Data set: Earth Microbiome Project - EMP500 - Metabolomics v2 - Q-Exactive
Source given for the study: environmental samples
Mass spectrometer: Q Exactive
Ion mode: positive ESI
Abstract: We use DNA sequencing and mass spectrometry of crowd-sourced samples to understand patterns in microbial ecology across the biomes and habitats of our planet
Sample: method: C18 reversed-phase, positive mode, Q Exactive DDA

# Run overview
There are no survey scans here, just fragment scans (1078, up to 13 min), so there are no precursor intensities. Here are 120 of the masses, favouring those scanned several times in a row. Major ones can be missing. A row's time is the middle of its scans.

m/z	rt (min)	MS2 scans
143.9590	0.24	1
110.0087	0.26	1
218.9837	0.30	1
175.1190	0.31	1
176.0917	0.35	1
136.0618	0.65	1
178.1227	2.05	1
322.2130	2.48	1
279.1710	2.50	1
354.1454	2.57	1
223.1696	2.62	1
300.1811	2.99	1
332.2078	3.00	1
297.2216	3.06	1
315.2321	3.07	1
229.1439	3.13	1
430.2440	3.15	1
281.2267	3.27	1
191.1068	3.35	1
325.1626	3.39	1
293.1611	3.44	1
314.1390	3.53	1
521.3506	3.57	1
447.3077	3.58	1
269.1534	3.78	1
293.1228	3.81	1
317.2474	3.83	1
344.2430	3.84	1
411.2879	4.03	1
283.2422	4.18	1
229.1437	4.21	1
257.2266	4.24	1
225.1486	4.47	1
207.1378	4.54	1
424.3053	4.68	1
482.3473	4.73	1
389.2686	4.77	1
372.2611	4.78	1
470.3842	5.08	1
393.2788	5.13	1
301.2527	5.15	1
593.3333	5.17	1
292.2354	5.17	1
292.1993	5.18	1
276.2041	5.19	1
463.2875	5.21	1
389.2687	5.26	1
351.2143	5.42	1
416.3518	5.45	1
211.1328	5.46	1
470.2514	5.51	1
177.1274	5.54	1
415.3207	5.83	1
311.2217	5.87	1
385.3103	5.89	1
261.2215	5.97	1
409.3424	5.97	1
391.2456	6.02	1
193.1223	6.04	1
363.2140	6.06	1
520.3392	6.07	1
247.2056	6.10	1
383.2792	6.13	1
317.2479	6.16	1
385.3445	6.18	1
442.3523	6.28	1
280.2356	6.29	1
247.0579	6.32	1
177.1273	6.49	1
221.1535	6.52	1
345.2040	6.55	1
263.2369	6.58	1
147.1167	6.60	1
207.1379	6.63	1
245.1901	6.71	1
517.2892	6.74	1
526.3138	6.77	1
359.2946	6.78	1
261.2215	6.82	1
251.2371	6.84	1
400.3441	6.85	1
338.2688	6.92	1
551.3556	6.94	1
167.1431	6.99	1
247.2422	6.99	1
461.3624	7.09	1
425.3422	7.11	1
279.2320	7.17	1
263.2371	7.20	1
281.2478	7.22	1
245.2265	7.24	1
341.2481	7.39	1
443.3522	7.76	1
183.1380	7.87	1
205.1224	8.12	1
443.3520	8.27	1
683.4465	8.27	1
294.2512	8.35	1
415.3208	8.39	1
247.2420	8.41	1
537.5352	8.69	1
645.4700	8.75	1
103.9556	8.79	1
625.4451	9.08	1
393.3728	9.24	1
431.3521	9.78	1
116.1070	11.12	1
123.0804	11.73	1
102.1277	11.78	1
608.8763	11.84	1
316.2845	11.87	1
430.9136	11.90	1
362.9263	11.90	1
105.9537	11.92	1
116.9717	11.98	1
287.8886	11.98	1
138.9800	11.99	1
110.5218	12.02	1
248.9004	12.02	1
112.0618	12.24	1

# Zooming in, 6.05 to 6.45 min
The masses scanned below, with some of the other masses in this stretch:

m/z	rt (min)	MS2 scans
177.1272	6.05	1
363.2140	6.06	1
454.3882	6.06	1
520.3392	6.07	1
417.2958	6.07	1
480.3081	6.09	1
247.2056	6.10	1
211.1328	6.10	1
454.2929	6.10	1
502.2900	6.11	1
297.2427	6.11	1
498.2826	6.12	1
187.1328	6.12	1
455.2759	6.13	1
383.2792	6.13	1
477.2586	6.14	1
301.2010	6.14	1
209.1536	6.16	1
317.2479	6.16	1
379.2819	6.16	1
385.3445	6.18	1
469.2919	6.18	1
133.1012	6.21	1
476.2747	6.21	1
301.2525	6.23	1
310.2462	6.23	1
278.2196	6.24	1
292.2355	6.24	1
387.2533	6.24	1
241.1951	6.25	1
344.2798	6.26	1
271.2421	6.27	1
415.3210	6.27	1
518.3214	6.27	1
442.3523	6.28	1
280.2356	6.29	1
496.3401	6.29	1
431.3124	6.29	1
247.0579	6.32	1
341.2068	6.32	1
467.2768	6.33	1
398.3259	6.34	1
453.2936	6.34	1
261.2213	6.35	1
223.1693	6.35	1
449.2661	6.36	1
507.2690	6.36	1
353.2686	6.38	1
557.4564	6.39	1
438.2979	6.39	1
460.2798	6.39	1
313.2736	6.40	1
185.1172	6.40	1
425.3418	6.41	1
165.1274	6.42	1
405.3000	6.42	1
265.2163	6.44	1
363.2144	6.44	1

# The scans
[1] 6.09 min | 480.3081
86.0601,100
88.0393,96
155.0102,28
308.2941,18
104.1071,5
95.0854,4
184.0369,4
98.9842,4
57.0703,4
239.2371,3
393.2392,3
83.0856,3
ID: Likely formula C23H46NO7P ([M+H]+, ion C23H47NO7P+). Class: Glycerophospholipids. A better scan would help confirm this.
Fragment ions: m/z 86.0601 C4H8NO+; m/z 88.0393 C3H6NO2+; m/z 95.0854 C7H11+; m/z 98.9842 H4O4P+; m/z 104.1071 C5H14NO+; m/z 155.0102 C3H8O5P+; m/z 184.0369 C4H11NO5P+; m/z 308.2941 C20H38NO+
Chance of each structure for C23H46NO7P [M+H]+: CCCCCCCC=CCCCCCCCC(=O)OCC(O)COP(=O)(O)OCCNC (in silico) 0.10; not listed 0.90

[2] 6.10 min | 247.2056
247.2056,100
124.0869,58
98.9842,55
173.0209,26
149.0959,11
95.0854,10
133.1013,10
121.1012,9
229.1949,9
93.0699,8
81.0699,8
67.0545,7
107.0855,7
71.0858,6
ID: The ion is C17H27O+.

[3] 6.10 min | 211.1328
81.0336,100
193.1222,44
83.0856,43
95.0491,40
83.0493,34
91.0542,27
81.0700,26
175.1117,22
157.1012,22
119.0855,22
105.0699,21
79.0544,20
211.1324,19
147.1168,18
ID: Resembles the [M+H-H2O]+ spectrum of Dodecanedioic acid (O=C(O)CCCCCCCCCCC(=O)O, m/z 213.1485); the precursor differs by -H2. Ion formula C12H19O3+. The formula is firmer than the structure.
Fragment ions: m/z 79.0544 C6H7+; m/z 81.0336 C5H5O+; m/z 81.0700 C6H9+; m/z 83.0493 C5H7O+; m/z 83.0856 C6H11+; m/z 91.0542 C7H7+; m/z 95.0491 C6H7O+; m/z 105.0699 C8H9+; m/z 119.0855 C9H11+; m/z 147.1168 C11H15+; m/z 157.1012 C12H13+; m/z 211.1324 precursor

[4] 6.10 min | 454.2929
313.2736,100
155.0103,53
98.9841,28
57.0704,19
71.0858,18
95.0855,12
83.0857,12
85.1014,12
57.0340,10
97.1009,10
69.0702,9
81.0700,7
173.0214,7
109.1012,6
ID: LPE 16:0, C21H44NO7P, [M+H]+; lysophosphatidylethanolamine by its class-specific fragments.
Fragment ions: m/z 57.0340 C3H5O+; m/z 57.0704 C4H9+; m/z 69.0702 C5H9+; m/z 71.0858 C5H11+; m/z 81.0700 C6H9+; m/z 83.0857 C6H11+; m/z 85.1014 C6H13+; m/z 95.0855 C7H11+; m/z 97.1009 C7H13+; m/z 98.9841 H4O4P+; m/z 109.1012 C8H13+; m/z 155.0103 C3H8O5P+; m/z 173.0214 C3H10O6P+; m/z 313.2736 C19H37O3+

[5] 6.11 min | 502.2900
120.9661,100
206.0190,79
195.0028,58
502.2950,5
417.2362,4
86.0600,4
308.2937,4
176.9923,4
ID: Appears at about the same time as scan 1, and together they fit one molecule, C23H46NO7P, as [M+H]+ there and [M+Na]+ here. The ion is then C23H46NNaO7P+.
Fragment ions: m/z 86.0600 C4H8NO+; m/z 195.0028 C3H9NaO6P+; m/z 206.0190 C4H10NNaO5P+; m/z 502.2950 precursor

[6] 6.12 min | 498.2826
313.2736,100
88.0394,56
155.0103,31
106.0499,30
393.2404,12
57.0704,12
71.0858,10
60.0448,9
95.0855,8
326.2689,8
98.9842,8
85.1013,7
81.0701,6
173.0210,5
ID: A weak lead: LPS 16:0, C22H44NO9P, [M+H]+.
Fragment ions: m/z 57.0704 C4H9+; m/z 60.0448 C2H6NO+; m/z 71.0858 C5H11+; m/z 81.0701 C6H9+; m/z 85.1013 C6H13+; m/z 88.0394 C3H6NO2+; m/z 95.0855 C7H11+; m/z 98.9842 H4O4P+; m/z 106.0499 C3H8NO3+; m/z 155.0103 C3H8O5P+; m/z 173.0210 C3H10O6P+; m/z 313.2736 C19H37O3+; m/z 326.2689 C19H36NO3+; m/z 393.2404 C19H38O6P+

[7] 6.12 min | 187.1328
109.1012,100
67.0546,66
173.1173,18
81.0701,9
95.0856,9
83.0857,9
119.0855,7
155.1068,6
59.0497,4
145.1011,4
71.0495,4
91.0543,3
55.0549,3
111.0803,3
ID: Likely formula C10H18O3 ([M+H]+, ion C10H19O3+).
Fragment ions: m/z 59.0497 C3H7O+; m/z 67.0546 C5H7+; m/z 81.0701 C6H9+; m/z 83.0857 C6H11+; m/z 95.0856 C7H11+; m/z 109.1012 C8H13+; m/z 119.0855 C9H11+; m/z 155.1068 C9H15O2+; m/z 173.1173 C9H17O3+
Chance of each structure for C10H18O3 [M+H]+: Methyl 9-oxononanoate, COC(=O)CCCCCCCC=O 0.22; not listed 0.78

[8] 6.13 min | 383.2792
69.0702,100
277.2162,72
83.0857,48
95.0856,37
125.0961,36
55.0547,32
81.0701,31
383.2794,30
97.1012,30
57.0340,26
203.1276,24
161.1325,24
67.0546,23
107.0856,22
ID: The ion is C22H39O5+.
Fragment ions: m/z 55.0547 C4H7+; m/z 57.0340 C3H5O+; m/z 67.0546 C5H7+; m/z 69.0702 C5H9+; m/z 81.0701 C6H9+; m/z 83.0857 C6H11+; m/z 95.0856 C7H11+; m/z 97.1012 C7H13+; m/z 107.0856 C8H11+; m/z 125.0961 C8H13O+; m/z 161.1325 C12H17+; m/z 203.1276 C10H19O4+; m/z 277.2162 C18H29O2+; m/z 383.2794 precursor

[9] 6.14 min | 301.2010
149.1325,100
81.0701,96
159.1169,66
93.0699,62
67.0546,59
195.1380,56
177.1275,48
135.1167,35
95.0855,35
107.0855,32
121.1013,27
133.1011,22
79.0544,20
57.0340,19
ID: Level 3: related to the [M+H-H2O]+ ion of Dodecanedioic acid, O=C(O)CCCCCCCCCCC(=O)O, with +C4H8O2 (+88.0524 Da). That gives C16H29O5+. The link is tentative.
Fragment ions: m/z 57.0340 C3H5O+; m/z 67.0546 C5H7+; m/z 79.0544 C6H7+; m/z 81.0701 C6H9+; m/z 93.0699 C7H9+; m/z 95.0855 C7H11+; m/z 107.0855 C8H11+; m/z 149.1325 C11H17+; m/z 159.1169 C12H15+; m/z 195.1380 C12H19O2+

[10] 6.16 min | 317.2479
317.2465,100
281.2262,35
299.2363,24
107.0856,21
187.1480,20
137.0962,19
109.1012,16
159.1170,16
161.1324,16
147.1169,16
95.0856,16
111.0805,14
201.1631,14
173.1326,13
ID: Likely formula C21H32O2 ([M+H]+, ion C21H33O2+). Class: Steroids and steroid derivatives.
Fragment ions: m/z 95.0856 C7H11+; m/z 107.0856 C8H11+; m/z 109.1012 C8H13+; m/z 111.0805 C7H11O+; m/z 137.0962 C9H13O+; m/z 147.1169 C11H15+; m/z 159.1170 C12H15+; m/z 161.1324 C12H17+; m/z 173.1326 C13H17+; m/z 187.1480 C14H19+; m/z 201.1631 C15H21+; m/z 281.2262 C21H29+; m/z 299.2363 C21H31O+; m/z 317.2465 precursor
Chance of each structure for C21H32O2 [M+H]+: 5beta-pregnan-3,20-dione, CC(=O)C1CCC2C3CCC4CC(=O)CCC4(C)C3CCC12C 0.23; CC1=C2CC(O)CCC2(C)C2CCC3(C)C(=O)C(C)CC3C2C1 0.11; CC1=C2CCC3C(CCC4(C)C3CCC4(C)O)C2(C)CCC1=O 0.05; Aglawone, CC=C1C(=O)CC2C3CCC4CC(O)CCC4(C)C3CCC12C 0.04; CC(=O)C1(C)CCC2C3CCC4CC(O)CCC45C(CC21C)C35 0.04; not listed 0.53

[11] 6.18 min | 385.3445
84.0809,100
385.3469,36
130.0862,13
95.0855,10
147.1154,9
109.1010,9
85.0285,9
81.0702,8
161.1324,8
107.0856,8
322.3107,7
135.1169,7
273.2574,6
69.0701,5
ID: Fragments with one fitting formula: 161.1324 C12H17+, 130.0862 C6H12NO2+, 109.1010 C8H13+, 107.0856 C8H11+, 95.0855 C7H11+, 85.0285 C4H5O2+, 84.0809 C5H10N+, 81.0702 C6H9+, 69.0701 C5H9+.

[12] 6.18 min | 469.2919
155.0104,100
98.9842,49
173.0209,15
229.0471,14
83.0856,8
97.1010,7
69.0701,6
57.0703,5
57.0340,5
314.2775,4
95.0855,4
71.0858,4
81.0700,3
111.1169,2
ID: [M+H]+ of LPG O-16:1, C22H45O8P.
Fragment ions: m/z 57.0340 C3H5O+; m/z 57.0703 C4H9+; m/z 69.0701 C5H9+; m/z 83.0856 C6H11+; m/z 95.0855 C7H11+; m/z 97.1010 C7H13+; m/z 98.9842 H4O4P+; m/z 155.0104 C3H8O5P+; m/z 173.0209 C3H10O6P+; m/z 229.0471 C6H14O7P+

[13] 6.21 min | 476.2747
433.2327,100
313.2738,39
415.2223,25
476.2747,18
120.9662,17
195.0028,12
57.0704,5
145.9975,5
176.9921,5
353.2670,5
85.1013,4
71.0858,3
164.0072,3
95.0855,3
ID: [M+Na]+ of LPE 16:0, C21H44NO7P; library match, given at the level the spectrum supports. Compound class: lysophosphatidylethanolamine.
Fragment ions: m/z 57.0704 C4H9+; m/z 71.0858 C5H11+; m/z 85.1013 C6H13+; m/z 95.0855 C7H11+; m/z 145.9975 C2H6NNaO3P+; m/z 176.9921 C3H7NaO5P+; m/z 195.0028 C3H9NaO6P+; m/z 313.2738 C19H37O3+; m/z 353.2670 C19H38NaO4+; m/z 415.2223 C19H37NaO6P+; m/z 433.2327 C19H39NaO7P+; m/z 476.2747 precursor

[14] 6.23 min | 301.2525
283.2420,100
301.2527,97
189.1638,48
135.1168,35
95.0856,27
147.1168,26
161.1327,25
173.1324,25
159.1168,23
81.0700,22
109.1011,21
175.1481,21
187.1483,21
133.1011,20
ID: The ion is C21H33O+. Class: Steroids and steroid derivatives.
Fragment ions: m/z 81.0700 C6H9+; m/z 95.0856 C7H11+; m/z 109.1011 C8H13+; m/z 147.1168 C11H15+; m/z 159.1168 C12H15+; m/z 161.1327 C12H17+; m/z 173.1324 C13H17+; m/z 175.1481 C13H19+; m/z 187.1483 C14H19+; m/z 189.1638 C14H21+; m/z 283.2420 C21H31+; m/z 301.2527 precursor

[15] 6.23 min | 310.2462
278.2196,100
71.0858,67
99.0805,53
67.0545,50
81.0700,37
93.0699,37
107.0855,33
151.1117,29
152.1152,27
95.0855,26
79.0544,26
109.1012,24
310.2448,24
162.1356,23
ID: The ion is C19H33O3+. The selected precursor is its M+1 isotope peak.

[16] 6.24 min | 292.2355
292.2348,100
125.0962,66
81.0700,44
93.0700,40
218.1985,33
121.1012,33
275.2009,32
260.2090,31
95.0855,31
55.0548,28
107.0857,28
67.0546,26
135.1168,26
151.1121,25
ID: The ion is C19H31O2+. Class: Fatty Acyls. The selected precursor is its M+1 isotope peak.

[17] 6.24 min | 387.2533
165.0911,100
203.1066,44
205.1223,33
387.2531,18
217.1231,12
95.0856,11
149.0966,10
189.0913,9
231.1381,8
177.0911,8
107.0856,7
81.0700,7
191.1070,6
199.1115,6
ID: The ion is C24H35O4+. Class: Prenol lipids.
Fragment ions: m/z 81.0700 C6H9+; m/z 95.0856 C7H11+; m/z 107.0856 C8H11+; m/z 149.0966 C10H13O+; m/z 165.0911 C10H13O2+; m/z 177.0911 C11H13O2+; m/z 189.0913 C12H13O2+; m/z 191.1070 C12H15O2+; m/z 199.1115 C14H15O+; m/z 203.1066 C13H15O2+; m/z 205.1223 C13H17O2+; m/z 217.1231 C14H17O2+; m/z 231.1381 C15H19O2+; m/z 387.2531 precursor

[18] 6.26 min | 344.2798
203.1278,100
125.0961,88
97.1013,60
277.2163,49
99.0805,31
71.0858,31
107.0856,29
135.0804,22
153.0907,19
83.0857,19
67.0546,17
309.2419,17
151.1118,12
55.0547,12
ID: The ion is C19H38NO4+. Class: Fatty Acyls.
Fragment ions: m/z 55.0547 C4H7+; m/z 67.0546 C5H7+; m/z 71.0858 C5H11+; m/z 83.0857 C6H11+; m/z 97.1013 C7H13+; m/z 99.0805 C6H11O+; m/z 107.0856 C8H11+; m/z 125.0961 C8H13O+; m/z 135.0804 C9H11O+; m/z 151.1118 C10H15O+; m/z 153.0907 C9H13O2+; m/z 203.1278 C10H19O4+; m/z 277.2163 C18H29O2+; m/z 309.2419 C19H33O3+

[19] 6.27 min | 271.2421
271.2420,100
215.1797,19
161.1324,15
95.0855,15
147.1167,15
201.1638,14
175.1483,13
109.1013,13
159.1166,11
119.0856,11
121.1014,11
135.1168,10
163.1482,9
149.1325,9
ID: The ion is C20H31+.
Fragment ions: m/z 95.0855 C7H11+; m/z 109.1013 C8H13+; m/z 119.0856 C9H11+; m/z 147.1167 C11H15+; m/z 149.1325 C11H17+; m/z 159.1166 C12H15+; m/z 161.1324 C12H17+; m/z 163.1482 C12H19+; m/z 175.1483 C13H19+; m/z 201.1638 C15H21+; m/z 215.1797 C16H23+; m/z 271.2420 precursor

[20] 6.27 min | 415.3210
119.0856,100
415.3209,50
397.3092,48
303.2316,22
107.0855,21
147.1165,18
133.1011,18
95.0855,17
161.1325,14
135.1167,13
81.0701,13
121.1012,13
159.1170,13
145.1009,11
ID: [M+H-2H2O]+ of C27H46O5; a weak lead is trihydroxycholestanoic acid, CC(CCCC(C)C1CCC2C3C(O)CC4CC(O)CCC4(C)C3CC(O)C12C)C(=O)O or something close to it. Class: Steroids and steroid derivatives.
Fragment ions: m/z 81.0701 C6H9+; m/z 95.0855 C7H11+; m/z 107.0855 C8H11+; m/z 119.0856 C9H11+; m/z 145.1009 C11H13+; m/z 147.1165 C11H15+; m/z 159.1170 C12H15+; m/z 161.1325 C12H17+; m/z 303.2316 C20H31O2+; m/z 397.3092 C27H41O2+; m/z 415.3209 precursor
Chance of each structure for C27H46O5 [M+H-2H2O]+: trihydroxycholestanoic acid, CC(CCCC(C)C1CCC2C3C(O)CC4CC(O)CCC4(C)C3CC(O)C12C)C(=O)O 0.16; CCC1C(O)C2C(CC(O)C3(C)C(C(C)CC(C)C(=O)O)CCC23)C2(C)CCC(O)CC12 0.03; not listed 0.81

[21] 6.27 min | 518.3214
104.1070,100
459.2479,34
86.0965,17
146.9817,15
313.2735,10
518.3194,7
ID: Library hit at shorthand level: LPC 16:0 | C24H50NO7P | [M+Na]+. (lysophosphatidylcholine).
Fragment ions: m/z 86.0965 C5H12N+; m/z 104.1070 C5H14NO+; m/z 146.9817 C2H5NaO4P+; m/z 313.2735 C19H37O3+; m/z 459.2479 C21H41NaO7P+; m/z 518.3194 precursor

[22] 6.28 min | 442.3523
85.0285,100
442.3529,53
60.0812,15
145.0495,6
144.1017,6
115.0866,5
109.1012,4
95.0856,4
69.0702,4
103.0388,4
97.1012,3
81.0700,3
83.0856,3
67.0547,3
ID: Fragments are those of a acylcarnitine. Mass fits CAR 18:1;O, C25H47NO5, as [M+H]+. The places of the oxygens and of any double bond are not determined.
Fragment ions: m/z 60.0812 C3H10N+; m/z 85.0285 C4H5O2+; m/z 95.0856 C7H11+; m/z 109.1012 C8H13+; m/z 144.1017 C7H14NO2+; m/z 145.0495 C6H9O4+; m/z 442.3529 precursor

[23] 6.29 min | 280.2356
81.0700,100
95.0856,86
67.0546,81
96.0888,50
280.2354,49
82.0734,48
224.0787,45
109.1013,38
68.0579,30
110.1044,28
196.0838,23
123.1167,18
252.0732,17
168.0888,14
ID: The ion is C18H31O2+. Class: Fatty Acyls. The selected precursor is its M+1 isotope peak.

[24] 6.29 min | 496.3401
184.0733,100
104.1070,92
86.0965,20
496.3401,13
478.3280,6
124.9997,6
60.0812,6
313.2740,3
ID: Appears at about the same time as scan 21, and the two masses fit one molecule, C24H50NO7P, as [M+Na]+ there and [M+H]+ here. [M+H]+ of LPC 16:0, C24H50NO7P (rule-based lipid annotation).
Fragment ions: m/z 60.0812 C3H10N+; m/z 86.0965 C5H12N+; m/z 104.1070 C5H14NO+; m/z 124.9997 C2H6O4P+; m/z 184.0733 C5H15NO4P+; m/z 478.3280 C24H49NO6P+; m/z 496.3401 precursor

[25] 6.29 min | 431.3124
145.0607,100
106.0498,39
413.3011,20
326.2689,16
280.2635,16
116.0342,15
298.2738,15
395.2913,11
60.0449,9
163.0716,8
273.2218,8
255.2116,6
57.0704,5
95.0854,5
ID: Likely formula C22H42N2O6 ([M+H]+, ion C22H43N2O6+). Class: Carboxylic acids and derivatives.
Fragment ions: m/z 57.0704 C4H9+; m/z 60.0449 C2H6NO+; m/z 95.0854 C7H11+; m/z 106.0498 C3H8NO3+; m/z 116.0342 C4H6NO3+; m/z 145.0607 C5H9N2O3+; m/z 163.0716 C5H11N2O4+; m/z 255.2116 C19H27+; m/z 273.2218 C19H29O+; m/z 280.2635 C18H34NO+; m/z 298.2738 C18H36NO2+; m/z 326.2689 C19H36NO3+; m/z 395.2913 C22H39N2O4+; m/z 413.3011 C22H41N2O5+

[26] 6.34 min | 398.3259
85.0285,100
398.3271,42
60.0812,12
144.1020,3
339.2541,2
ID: The ion is C23H44NO4+. Class: Fatty Acyls.
Fragment ions: m/z 60.0812 C3H10N+; m/z 85.0285 C4H5O2+; m/z 398.3271 precursor

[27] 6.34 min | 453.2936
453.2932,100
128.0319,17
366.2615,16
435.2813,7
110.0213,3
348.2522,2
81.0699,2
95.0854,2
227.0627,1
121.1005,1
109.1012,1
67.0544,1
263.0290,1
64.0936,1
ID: Comes out with scan 25, and together they fit one molecule, C22H42N2O6, as [M+H]+ there and [M+Na]+ here. The ion is then C22H42N2NaO6+.
Fragment ions: m/z 67.0544 C5H7+; m/z 81.0699 C6H9+; m/z 95.0854 C7H11+; m/z 109.1012 C8H13+; m/z 110.0213 C3H5NNaO2+; m/z 128.0319 C3H7NNaO3+; m/z 366.2615 C19H37NNaO4+; m/z 453.2932 precursor
Chance of each structure for C22H42N2O6 [M+Na]+: N-3-hydroxy-13-methyl-hexadecanoyl glycyl-serine, CC(C)CCCCCCCCCCCC(O)CC(=O)NCC(=O)NC(CO)C(=O)O 0.44; CCCCCCCCCCCCCCC(O)CC(=O)NCC(=O)NC(CO)C(=O)O (in silico) 0.05; not listed 0.51

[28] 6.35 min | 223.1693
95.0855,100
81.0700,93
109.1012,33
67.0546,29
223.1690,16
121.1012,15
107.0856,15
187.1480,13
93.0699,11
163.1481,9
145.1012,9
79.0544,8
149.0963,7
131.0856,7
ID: Level 3: related to FA 18:3, with -C4H8 (-56.0626 Da). Likely C14H22O2, observed as [M+H]+. Probably C4H8 fewer (shorter chain); the site is not known. The formula is firmer than the structure.
Fragment ions: m/z 67.0546 C5H7+; m/z 79.0544 C6H7+; m/z 81.0700 C6H9+; m/z 93.0699 C7H9+; m/z 95.0855 C7H11+; m/z 107.0856 C8H11+; m/z 109.1012 C8H13+; m/z 145.1012 C11H13+; m/z 149.0963 C10H13O+; m/z 163.1481 C12H19+; m/z 187.1480 C14H19+; m/z 223.1690 precursor

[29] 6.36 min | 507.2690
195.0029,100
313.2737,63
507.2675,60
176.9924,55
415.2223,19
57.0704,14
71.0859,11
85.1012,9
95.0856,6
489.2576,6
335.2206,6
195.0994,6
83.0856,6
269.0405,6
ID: [M+Na]+ of LPG 16:0, C22H45O9P.
Fragment ions: m/z 57.0704 C4H9+; m/z 71.0859 C5H11+; m/z 83.0856 C6H11+; m/z 85.1012 C6H13+; m/z 95.0856 C7H11+; m/z 176.9924 C3H7NaO5P+; m/z 195.0029 C3H9NaO6P+; m/z 195.0994 C9H16NaO3+; m/z 269.0405 C6H15NaO8P+; m/z 313.2737 C19H37O3+; m/z 415.2223 C19H37NaO6P+; m/z 489.2576 C22H43NaO8P+; m/z 507.2675 precursor

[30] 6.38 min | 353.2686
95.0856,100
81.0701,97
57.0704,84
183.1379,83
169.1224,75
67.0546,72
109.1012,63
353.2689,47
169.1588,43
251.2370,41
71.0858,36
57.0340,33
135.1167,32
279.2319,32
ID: The ion is C21H37O4+.
Fragment ions: m/z 57.0340 C3H5O+; m/z 57.0704 C4H9+; m/z 67.0546 C5H7+; m/z 71.0858 C5H11+; m/z 81.0701 C6H9+; m/z 95.0856 C7H11+; m/z 109.1012 C8H13+; m/z 169.1224 C10H17O2+; m/z 169.1588 C11H21O+; m/z 183.1379 C11H19O2+; m/z 251.2370 C17H31O+; m/z 279.2319 C18H31O2+; m/z 353.2689 precursor

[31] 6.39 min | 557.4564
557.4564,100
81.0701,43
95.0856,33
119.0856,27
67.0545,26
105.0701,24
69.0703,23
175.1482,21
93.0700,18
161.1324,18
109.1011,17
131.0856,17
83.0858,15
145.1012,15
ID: The ion is C36H61O4+. Class: Fatty Acyls.
Fragment ions: m/z 67.0545 C5H7+; m/z 69.0703 C5H9+; m/z 81.0701 C6H9+; m/z 83.0858 C6H11+; m/z 93.0700 C7H9+; m/z 95.0856 C7H11+; m/z 105.0701 C8H9+; m/z 109.1011 C8H13+; m/z 119.0856 C9H11+; m/z 131.0856 C10H11+; m/z 145.1012 C11H13+; m/z 161.1324 C12H17+; m/z 175.1482 C13H19+; m/z 557.4564 precursor

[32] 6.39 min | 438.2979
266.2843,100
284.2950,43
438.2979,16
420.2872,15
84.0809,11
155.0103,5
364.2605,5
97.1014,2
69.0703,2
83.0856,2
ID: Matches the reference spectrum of LPE O-16:1: C21H44NO6P, ion [M+H]+. The chain is known only by its carbons and double bonds. (ether lysophosphatidylethanolamine).
Fragment ions: m/z 83.0856 C6H11+; m/z 84.0809 C5H10N+; m/z 97.1014 C7H13+; m/z 155.0103 C3H8O5P+; m/z 266.2843 C18H36N+; m/z 284.2950 C18H38NO+; m/z 364.2605 C18H39NO4P+; m/z 420.2872 C21H43NO5P+; m/z 438.2979 precursor

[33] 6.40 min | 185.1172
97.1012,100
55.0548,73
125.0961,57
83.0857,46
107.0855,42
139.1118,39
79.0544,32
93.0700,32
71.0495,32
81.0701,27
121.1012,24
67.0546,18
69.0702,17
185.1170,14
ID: The ion is C10H17O3+.
Fragment ions: m/z 55.0548 C4H7+; m/z 67.0546 C5H7+; m/z 69.0702 C5H9+; m/z 71.0495 C4H7O+; m/z 79.0544 C6H7+; m/z 81.0701 C6H9+; m/z 83.0857 C6H11+; m/z 93.0700 C7H9+; m/z 97.1012 C7H13+; m/z 107.0855 C8H11+; m/z 125.0961 C8H13O+; m/z 139.1118 C9H15O+; m/z 185.1170 precursor
Chance of each structure for C10H18O4 [M+H-H2O]+: COC(=O)CCCCCCCC(=O)O 0.21; Sebacic acid, O=C(O)CCCCCCCCC(=O)O 0.04; not listed 0.75

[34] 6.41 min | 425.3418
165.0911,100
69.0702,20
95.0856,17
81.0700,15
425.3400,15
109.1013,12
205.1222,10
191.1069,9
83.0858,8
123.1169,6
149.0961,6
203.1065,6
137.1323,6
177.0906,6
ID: Likely formula C29H44O2 ([M+H]+, ion C29H45O2+). Class: Prenol lipids.
Fragment ions: m/z 69.0702 C5H9+; m/z 81.0700 C6H9+; m/z 83.0858 C6H11+; m/z 95.0856 C7H11+; m/z 109.1013 C8H13+; m/z 123.1169 C9H15+; m/z 137.1323 C10H17+; m/z 149.0961 C10H13O+; m/z 165.0911 C10H13O2+; m/z 177.0906 C11H13O2+; m/z 191.1069 C12H15O2+; m/z 203.1065 C13H15O2+; m/z 205.1222 C13H17O2+; m/z 425.3400 precursor
Chance of each structure for C29H44O2 [M+H]+: alpha-Tocotrienol, CC(C)=CCCC(C)=CCCC(C)=CCCC1(C)CCc2c(C)c(O)c(C)c(C)c2O1 0.51; C=CC(=C(C)CCC=C(C)CCCC(C)C)C1(C)CCc2c(C)c(O)c(C)c(C)c2O1 0.03; not listed 0.46

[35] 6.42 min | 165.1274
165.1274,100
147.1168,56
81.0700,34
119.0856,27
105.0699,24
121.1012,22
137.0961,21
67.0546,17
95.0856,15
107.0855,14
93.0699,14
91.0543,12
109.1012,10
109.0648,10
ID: Likely formula C11H16O ([M+H]+, ion C11H17O+). Class: Organooxygen compounds.
Fragment ions: m/z 67.0546 C5H7+; m/z 81.0700 C6H9+; m/z 91.0543 C7H7+; m/z 93.0699 C7H9+; m/z 95.0856 C7H11+; m/z 105.0699 C8H9+; m/z 107.0855 C8H11+; m/z 109.0648 C7H9O+; m/z 109.1012 C8H13+; m/z 119.0856 C9H11+; m/z 137.0961 C9H13O+; m/z 147.1168 C11H15+; m/z 165.1274 precursor
Chance of each structure for C11H16O [M+H]+: bicyclo[5.3.1]undec-7-en-2-one, O=C1CCCCC2=CCCC1C2 0.10; not listed 0.90

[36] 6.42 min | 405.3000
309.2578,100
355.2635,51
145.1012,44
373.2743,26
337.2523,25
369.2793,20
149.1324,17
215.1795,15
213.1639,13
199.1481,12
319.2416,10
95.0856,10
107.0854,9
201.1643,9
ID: Neutral formula C25H40O4 ([M+H]+); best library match methyl (3alpha)-3-hydroxy-12-oxocholan-24-oate, SMILES COC(=O)CCC(C)C1CCC2C3CCC4CC(O)CCC4(C)C3CC(=O)C12C. Compound class: Lipids and lipid-like molecules > Steroids and steroid derivatives.
Fragment ions: m/z 95.0856 C7H11+; m/z 107.0854 C8H11+; m/z 145.1012 C11H13+; m/z 149.1324 C11H17+; m/z 199.1481 C15H19+; m/z 201.1643 C15H21+; m/z 213.1639 C16H21+; m/z 215.1795 C16H23+; m/z 309.2578 C23H33+; m/z 319.2416 C24H31+; m/z 337.2523 C24H33O+; m/z 355.2635 C24H35O2+; m/z 369.2793 C25H37O2+; m/z 373.2743 C24H37O3+

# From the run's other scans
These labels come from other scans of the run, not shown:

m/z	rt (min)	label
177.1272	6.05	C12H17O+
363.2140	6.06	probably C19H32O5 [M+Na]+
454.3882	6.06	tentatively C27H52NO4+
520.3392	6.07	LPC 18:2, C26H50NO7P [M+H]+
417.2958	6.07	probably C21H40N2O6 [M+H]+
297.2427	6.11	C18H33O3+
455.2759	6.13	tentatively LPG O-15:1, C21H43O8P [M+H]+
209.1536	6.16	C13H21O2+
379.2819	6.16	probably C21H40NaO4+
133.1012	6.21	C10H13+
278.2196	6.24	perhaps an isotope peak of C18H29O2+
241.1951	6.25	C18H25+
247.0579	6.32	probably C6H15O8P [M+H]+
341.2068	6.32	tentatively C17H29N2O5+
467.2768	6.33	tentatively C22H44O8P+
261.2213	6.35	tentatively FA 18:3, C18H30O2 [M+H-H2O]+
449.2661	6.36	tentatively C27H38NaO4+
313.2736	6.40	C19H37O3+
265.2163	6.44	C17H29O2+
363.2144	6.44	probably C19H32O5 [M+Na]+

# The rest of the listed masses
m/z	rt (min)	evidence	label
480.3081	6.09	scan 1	probably C23H46NO7P [M+H]+
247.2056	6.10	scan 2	probably C17H27O+
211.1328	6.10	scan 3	C12H19O3+
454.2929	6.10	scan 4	LPE 16:0, C21H44NO7P [M+H]+
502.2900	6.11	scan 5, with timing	probably [M+Na]+ of the molecule that gives 480.3081 (C23H46NO7P)
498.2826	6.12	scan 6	tentatively LPS 16:0, C22H44NO9P [M+H]+
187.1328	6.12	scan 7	probably C10H18O3 [M+H]+
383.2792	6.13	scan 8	C22H39O5+
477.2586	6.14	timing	probably [M+Na]+ of the molecule that gives 455.2759 (tentatively LPG O-15:1)
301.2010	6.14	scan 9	C16H29O5+
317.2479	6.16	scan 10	probably C21H32O2 [M+H]+
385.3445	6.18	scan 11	unassigned
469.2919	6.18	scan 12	LPG O-16:1, C22H45O8P [M+H]+
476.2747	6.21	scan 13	putatively LPE 16:0, C21H44NO7P [M+Na]+
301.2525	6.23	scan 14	C21H33O+
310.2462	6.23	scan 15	perhaps an isotope peak of C19H33O3+
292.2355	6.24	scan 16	perhaps an isotope peak of C19H31O2+
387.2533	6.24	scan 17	C24H35O4+
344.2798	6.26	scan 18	C19H38NO4+
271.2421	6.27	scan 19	C20H31+
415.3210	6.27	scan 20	tentatively trihydroxycholestanoic acid or an isomer, C27H46O5 [M+H-2H2O]+
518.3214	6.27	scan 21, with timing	probably [M+Na]+ of the molecule that gives 496.3401 (LPC 16:0)
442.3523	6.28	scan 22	CAR 18:1;O, C25H47NO5 [M+H]+
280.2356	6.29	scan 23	perhaps an isotope peak of C18H31O2+
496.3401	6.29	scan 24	LPC 16:0, C24H50NO7P [M+H]+
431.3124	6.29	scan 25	probably C22H42N2O6 [M+H]+
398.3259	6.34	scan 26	C23H44NO4+
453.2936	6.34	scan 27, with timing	probably [M+Na]+ of the molecule that gives 431.3124 (C22H42N2O6)
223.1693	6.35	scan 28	probably C14H22O2 [M+H]+
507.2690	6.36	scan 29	LPG 16:0, C22H45O9P [M+Na]+
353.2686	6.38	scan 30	C21H37O4+
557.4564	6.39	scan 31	C36H61O4+
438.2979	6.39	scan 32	putatively LPE O-16:1, C21H44NO6P [M+H]+
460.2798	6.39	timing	probably [M+Na]+ of the molecule that gives 438.2979 (putatively LPE O-16:1)
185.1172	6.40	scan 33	C10H17O3+
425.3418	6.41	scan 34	probably C29H44O2 [M+H]+
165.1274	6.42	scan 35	probably C11H16O [M+H]+
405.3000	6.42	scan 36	putatively methyl (3alpha)-3-hydroxy-12-oxocholan-24-oate, C25H40O4 [M+H]+

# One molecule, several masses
- At 6.09 min, 2 masses probably come from one molecule, C23H46NO7P: 480.3081 [M+H]+ and 502.2900 [M+Na]+.
- At 6.13 min, 2 masses probably come from one molecule, tentatively LPG O-15:1 (C21H43O8P): 455.2759 [M+H]+ and 477.2586 [M+Na]+.
- At 6.29 min, 2 masses probably come from one molecule, LPC 16:0 (C24H50NO7P): 496.3401 [M+H]+ and 518.3214 [M+Na]+.
- At 6.29 min, 2 masses probably come from one molecule, C22H42N2O6: 431.3124 [M+H]+ and 453.2936 [M+Na]+.
- At 6.39 min, 2 masses probably come from one molecule, putatively LPE O-16:1 (C21H44NO6P): 438.2979 [M+H]+ and 460.2798 [M+Na]+.